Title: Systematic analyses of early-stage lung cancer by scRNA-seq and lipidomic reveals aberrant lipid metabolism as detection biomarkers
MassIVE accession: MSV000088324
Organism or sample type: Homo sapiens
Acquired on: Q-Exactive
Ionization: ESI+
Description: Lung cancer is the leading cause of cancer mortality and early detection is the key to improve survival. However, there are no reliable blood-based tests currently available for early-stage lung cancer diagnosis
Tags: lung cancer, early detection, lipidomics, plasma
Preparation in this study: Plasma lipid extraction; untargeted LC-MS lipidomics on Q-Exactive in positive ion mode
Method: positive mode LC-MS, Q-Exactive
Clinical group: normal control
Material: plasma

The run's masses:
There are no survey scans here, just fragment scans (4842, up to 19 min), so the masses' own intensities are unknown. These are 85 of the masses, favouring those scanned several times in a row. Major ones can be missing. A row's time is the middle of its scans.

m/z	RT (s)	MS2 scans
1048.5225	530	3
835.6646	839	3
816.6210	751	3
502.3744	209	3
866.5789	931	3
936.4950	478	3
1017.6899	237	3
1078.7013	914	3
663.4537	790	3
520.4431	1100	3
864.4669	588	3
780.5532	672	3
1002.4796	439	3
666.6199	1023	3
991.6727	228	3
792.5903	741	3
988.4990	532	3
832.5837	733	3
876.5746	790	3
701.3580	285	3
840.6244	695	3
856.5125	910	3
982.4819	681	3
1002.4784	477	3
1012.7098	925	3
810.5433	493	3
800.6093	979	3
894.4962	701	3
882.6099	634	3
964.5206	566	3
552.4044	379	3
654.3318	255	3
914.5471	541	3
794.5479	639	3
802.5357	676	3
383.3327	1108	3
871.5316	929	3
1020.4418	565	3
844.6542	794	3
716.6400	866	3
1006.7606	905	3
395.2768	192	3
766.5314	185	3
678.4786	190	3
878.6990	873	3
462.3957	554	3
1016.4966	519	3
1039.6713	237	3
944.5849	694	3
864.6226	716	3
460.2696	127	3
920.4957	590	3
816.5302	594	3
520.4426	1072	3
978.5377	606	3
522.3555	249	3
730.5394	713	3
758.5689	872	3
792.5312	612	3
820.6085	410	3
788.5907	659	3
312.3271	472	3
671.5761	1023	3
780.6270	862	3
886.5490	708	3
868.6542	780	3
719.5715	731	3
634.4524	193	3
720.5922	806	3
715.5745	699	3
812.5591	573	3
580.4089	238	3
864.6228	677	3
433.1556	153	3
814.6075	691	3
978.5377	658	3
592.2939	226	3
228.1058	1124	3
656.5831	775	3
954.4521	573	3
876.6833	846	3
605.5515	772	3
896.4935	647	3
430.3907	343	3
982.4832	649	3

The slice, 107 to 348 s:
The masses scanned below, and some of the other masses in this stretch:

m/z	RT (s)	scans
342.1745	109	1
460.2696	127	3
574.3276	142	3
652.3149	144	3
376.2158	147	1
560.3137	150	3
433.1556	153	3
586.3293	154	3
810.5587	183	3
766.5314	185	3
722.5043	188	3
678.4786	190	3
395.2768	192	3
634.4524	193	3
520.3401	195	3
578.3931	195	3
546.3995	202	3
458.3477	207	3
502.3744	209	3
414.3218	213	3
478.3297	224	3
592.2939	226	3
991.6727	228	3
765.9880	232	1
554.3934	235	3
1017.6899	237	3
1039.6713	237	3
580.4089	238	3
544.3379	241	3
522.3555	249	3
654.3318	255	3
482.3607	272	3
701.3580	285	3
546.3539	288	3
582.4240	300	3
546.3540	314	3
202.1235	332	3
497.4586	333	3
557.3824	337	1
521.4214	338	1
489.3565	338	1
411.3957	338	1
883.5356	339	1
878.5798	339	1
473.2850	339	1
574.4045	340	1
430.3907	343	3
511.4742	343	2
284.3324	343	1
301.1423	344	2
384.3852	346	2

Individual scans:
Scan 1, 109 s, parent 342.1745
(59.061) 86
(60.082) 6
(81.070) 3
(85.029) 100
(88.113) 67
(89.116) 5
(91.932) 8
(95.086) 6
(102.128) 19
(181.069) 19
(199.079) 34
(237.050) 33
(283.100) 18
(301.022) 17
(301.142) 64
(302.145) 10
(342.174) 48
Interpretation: Fragments with one fitting formula: 102.128 C6H16N+, 95.086 C7H11+, 88.113 C5H14N+, 85.029 C4H5O2+, 60.082 C3H10N+, 59.061 C2H7N2+. Often a marker: 85.029 (the acylcarnitine marker); isomers are possible. Formula: undetermined. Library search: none.

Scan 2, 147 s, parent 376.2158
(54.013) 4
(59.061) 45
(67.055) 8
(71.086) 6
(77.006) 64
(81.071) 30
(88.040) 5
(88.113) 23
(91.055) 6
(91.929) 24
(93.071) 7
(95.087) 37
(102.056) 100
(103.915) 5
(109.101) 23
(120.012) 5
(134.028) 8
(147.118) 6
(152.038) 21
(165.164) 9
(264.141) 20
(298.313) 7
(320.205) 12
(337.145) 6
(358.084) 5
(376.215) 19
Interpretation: Fragments with one fitting formula: 147.118 C11H15+, 102.056 C4H8NO2+, 95.087 C7H11+, 93.071 C7H9+, 91.055 C7H7+, 88.113 C5H14N+, 88.040 C3H6NO2+, 81.071 C6H9+, 71.086 C5H11+, 67.055 C5H7+, 59.061 C2H7N2+. Formula: undetermined. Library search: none.

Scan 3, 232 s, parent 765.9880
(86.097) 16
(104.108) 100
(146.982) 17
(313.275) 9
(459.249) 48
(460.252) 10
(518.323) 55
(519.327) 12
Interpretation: Fragments with one fitting formula: 104.108 C5H14NO+, 86.097 C5H12N+. Often a marker: 104.108 (choline); isomers are possible. Formula: undetermined. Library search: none.

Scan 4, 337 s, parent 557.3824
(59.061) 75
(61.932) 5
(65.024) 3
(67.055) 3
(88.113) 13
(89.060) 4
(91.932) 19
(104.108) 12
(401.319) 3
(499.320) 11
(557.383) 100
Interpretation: Fragments with one fitting formula: 104.108 C5H14NO+, 88.113 C5H14N+, 59.061 C2H7N2+. Often a marker: 104.108 (choline); isomers are possible. Formula: undetermined. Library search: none.

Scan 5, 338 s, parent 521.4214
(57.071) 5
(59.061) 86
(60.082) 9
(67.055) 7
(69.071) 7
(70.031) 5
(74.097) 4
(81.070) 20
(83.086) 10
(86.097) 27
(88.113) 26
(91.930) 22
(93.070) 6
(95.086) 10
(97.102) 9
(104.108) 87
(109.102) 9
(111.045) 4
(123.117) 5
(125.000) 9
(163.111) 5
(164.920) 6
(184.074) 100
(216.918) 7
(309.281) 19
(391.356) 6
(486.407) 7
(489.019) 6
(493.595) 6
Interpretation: Fragments with one fitting formula: 109.102 C8H13+, 104.108 C5H14NO+, 97.102 C7H13+, 95.086 C7H11+, 93.070 C7H9+, 88.113 C5H14N+, 86.097 C5H12N+, 83.086 C6H11+, 81.070 C6H9+, 69.071 C5H9+, 67.055 C5H7+, 60.082 C3H10N+, 59.061 C2H7N2+, 57.071 C4H9+. Often a marker: 104.108 (choline); isomers are possible. Formula: undetermined. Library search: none.

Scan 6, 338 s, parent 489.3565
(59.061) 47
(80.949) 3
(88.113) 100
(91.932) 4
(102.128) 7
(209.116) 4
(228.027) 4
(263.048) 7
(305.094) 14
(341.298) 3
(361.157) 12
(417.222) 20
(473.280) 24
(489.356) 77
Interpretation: Ion formula probably C28H50NaO5+. This ion alone may not settle the call. Much of the strong signal is not assigned to this ion.

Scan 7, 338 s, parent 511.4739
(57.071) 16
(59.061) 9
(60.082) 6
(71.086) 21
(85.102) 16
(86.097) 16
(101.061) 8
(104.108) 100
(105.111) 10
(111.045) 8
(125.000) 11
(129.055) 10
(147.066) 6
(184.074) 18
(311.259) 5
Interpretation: Fragments with one fitting formula: 104.108 C5H14NO+, 86.097 C5H12N+, 85.102 C6H13+, 71.086 C5H11+, 60.082 C3H10N+, 59.061 C2H7N2+, 57.071 C4H9+. Often a marker: 104.108 (choline); isomers are possible. Formula: undetermined. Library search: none.

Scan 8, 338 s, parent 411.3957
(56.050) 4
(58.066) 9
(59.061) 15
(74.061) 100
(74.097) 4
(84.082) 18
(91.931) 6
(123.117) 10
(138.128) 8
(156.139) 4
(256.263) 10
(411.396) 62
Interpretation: Likely formula C25H50N2O2 ([M+H]+, ion C25H51N2O2+). Estimated probability 0.82.
Peak formulas, by exact mass: 56.050 = C3H6N+; 58.066 = C3H8N+; 59.061 = C2H7N2+; 74.061 = C3H8NO+; 84.082 = C5H10N+; 123.117 = C9H15+; 138.128 = C9H16N+; 156.139 = C9H18NO+; 256.263 = C16H34NO+; 411.396 = C25H51N2O2+ (precursor)
Structure candidates for C25H50N2O2 [M+H]+, most likely first: 0.50 CCCCCCCCCCCCCCCC(=O)NC1CC(C)(C)N(O)C(C)(C)C1; 0.07 CCCCCCCCCCCC(=O)N(CCCC)C1CC(C)(C)N(O)C(C)(C)C1; 0.43 none of these

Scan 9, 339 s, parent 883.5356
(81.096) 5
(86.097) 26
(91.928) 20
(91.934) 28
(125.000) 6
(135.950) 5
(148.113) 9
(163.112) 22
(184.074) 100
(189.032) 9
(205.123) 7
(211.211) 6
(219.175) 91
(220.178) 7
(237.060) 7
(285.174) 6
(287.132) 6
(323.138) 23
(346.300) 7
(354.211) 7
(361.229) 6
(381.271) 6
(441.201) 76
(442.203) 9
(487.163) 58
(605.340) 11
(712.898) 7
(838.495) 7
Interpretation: Fragments with one fitting formula: 148.113 C10H14N+, 86.097 C5H12N+. Formula: undetermined. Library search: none.

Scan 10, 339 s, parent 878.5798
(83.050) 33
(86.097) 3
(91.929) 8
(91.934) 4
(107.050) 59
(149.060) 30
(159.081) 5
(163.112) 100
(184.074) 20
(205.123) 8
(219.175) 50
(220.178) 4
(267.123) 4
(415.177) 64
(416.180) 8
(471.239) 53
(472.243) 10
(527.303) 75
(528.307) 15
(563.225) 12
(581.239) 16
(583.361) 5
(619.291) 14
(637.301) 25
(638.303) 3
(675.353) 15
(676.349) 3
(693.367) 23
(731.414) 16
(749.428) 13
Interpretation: Likely formula C52H76O10 ([M+NH4]+, ion C52H80NO10+). Estimated probability 0.76. Likely class: Benzene and substituted derivatives.
Peak formulas, by exact mass: 83.050 = C5H7O+; 107.050 = C7H7O+; 149.060 = C9H9O2+; 159.081 = C11H11O+; 163.112 = C11H15O+; 205.123 = C13H17O2+; 219.175 = C15H23O+; 267.123 = C14H19O5+; 415.177 = C23H27O7+; 471.239 = C27H35O7+; 527.303 = C31H43O7+; 581.239 = C32H37O10+; 637.301 = C36H45O10+; 693.367 = C40H53O10+; 749.428 = C44H61O10+

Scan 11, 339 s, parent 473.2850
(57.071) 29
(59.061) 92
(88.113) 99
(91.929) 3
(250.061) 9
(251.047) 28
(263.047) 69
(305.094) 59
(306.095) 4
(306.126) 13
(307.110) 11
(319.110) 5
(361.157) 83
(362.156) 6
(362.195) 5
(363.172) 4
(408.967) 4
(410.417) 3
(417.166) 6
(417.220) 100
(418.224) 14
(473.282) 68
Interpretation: Fragments with one fitting formula: 88.113 C5H14N+, 59.061 C2H7N2+, 57.071 C4H9+. Formula: undetermined. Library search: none.

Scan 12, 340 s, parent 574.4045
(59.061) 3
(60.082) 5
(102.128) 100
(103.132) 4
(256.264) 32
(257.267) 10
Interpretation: Fragments with one fitting formula: 102.128 C6H16N+, 60.082 C3H10N+. Formula: undetermined. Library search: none.

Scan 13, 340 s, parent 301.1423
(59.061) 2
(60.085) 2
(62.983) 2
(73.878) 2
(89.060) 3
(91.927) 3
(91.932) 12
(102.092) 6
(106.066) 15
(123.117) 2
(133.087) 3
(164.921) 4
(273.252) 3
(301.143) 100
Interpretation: Fragments with one fitting formula: 106.066 C7H8N+, 89.060 C4H9O2+, 59.061 C2H7N2+. Often a marker: 89.060 (polyethylene glycol unit); isomers are possible. Formula: undetermined. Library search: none.

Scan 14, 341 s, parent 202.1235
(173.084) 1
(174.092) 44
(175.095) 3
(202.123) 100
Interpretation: Tentatively 6-ethoxy-2,4-dimethylquinoline, CCOc1ccc2nc(C)cc(C)c2c1 (C13H15NO, [M+H]+). Estimated probability 0.67.
Peak formulas, by exact mass: 174.092 = C11H12NO+ (loss of C2H4); 202.123 = C13H16NO+ (precursor)
Structure candidates for C13H15NO [M+H]+, most likely first: 0.67 6-ethoxy-2,4-dimethylquinoline, CCOc1ccc2nc(C)cc(C)c2c1; 0.33 none of these

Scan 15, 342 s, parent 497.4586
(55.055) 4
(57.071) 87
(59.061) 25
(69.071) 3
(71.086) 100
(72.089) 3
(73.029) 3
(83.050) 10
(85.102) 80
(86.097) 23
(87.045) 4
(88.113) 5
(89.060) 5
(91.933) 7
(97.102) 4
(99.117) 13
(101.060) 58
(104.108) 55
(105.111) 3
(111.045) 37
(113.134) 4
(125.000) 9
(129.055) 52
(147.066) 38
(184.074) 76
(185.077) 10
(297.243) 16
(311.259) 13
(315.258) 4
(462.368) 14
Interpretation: Fragments with one fitting formula: 104.108 C5H14NO+, 99.117 C7H15+, 88.113 C5H14N+, 86.097 C5H12N+, 85.102 C6H13+, 71.086 C5H11+, 59.061 C2H7N2+, 57.071 C4H9+. Often a marker: 104.108 (choline); isomers are possible. Formula: undetermined. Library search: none.

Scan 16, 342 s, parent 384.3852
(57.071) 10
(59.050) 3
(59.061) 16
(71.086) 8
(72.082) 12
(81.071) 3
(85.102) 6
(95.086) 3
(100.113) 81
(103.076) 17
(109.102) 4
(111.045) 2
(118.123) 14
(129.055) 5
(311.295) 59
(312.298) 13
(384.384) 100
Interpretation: [M+H]+ of C24H49NO2; a weak lead is Diethylaminoethyl stearate, CCCCCCCCCCCCCCCCCC(=O)OCCN(CC)CC or something close to it. Estimated probability 0.59. Likely class: Fatty Acyls.
Peak formulas, by exact mass: 57.071 = C4H9+; 71.086 = C5H11+; 72.082 = C4H10N+; 85.102 = C6H13+; 100.113 = C6H14N+; 103.076 = C5H11O2+; 109.102 = C8H13+; 118.123 = C6H16NO+; 311.295 = C20H39O2+ (loss of C4H11N); 384.384 = C24H50NO2+ (precursor)

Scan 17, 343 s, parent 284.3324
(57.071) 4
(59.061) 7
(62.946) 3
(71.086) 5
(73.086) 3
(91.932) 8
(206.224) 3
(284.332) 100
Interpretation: Ion formula probably C19H42N+.

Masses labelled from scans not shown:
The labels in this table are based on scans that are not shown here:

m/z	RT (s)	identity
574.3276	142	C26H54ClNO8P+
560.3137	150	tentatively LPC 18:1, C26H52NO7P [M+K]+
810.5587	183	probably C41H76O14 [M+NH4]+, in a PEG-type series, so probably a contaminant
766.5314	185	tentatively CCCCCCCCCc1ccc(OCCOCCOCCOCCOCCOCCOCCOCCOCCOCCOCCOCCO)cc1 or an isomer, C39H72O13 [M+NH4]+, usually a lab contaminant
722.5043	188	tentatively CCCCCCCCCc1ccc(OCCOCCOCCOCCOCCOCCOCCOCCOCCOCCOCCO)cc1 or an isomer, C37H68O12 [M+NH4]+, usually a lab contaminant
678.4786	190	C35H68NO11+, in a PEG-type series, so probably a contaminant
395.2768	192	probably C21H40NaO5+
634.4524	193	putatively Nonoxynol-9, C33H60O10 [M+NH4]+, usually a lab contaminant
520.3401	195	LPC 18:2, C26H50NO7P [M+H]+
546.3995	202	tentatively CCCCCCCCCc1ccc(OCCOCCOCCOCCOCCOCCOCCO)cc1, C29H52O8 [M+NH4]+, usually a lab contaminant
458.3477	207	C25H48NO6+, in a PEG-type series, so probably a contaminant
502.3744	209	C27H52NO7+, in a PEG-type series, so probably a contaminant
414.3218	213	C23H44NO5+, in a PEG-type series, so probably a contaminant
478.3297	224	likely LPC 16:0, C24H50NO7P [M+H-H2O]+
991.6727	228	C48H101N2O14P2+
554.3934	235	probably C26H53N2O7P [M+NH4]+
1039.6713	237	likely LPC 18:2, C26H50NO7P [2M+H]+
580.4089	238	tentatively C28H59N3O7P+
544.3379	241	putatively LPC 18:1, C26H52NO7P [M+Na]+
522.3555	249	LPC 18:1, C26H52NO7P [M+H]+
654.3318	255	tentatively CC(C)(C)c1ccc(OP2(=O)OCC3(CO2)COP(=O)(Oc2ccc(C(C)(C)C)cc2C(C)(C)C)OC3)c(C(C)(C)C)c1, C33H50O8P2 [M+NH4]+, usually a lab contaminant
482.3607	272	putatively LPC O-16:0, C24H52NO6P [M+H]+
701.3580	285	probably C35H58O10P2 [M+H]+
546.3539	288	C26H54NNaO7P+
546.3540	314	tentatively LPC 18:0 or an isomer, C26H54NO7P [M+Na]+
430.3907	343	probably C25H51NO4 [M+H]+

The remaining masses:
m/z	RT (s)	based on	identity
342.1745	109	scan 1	no label
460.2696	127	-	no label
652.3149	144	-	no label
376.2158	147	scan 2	no label
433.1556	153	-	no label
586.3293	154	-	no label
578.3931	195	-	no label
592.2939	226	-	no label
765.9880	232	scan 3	no label
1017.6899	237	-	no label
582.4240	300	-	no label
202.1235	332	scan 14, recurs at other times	tentatively 6-ethoxy-2,4-dimethylquinoline, C13H15NO [M+H]+ (perhaps background, or a peak's tail)
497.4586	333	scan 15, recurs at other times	no label (perhaps background, or a peak's tail)
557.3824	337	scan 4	no label
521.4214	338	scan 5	no label
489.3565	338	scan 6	tentatively C28H50NaO5+ (the spectrum may be mixed)
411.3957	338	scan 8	probably C25H50N2O2 [M+H]+
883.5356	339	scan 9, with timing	probably [M+Na]+ of the molecule that gives 878.5798 (C52H76O10)
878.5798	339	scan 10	probably C52H76O10 [M+NH4]+
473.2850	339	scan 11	no label
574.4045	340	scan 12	no label
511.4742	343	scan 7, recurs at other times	no label (perhaps background, or a peak's tail)
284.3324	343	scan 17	tentatively C19H42N+
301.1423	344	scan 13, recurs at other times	no label (perhaps background, or a peak's tail)
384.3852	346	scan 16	tentatively Diethylaminoethyl stearate or an isomer, C24H49NO2 [M+H]+, usually a lab contaminant

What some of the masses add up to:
- At 339 s, 2 masses probably come from one molecule, C52H76O10: 878.5798 [M+NH4]+ and 883.5356 [M+Na]+.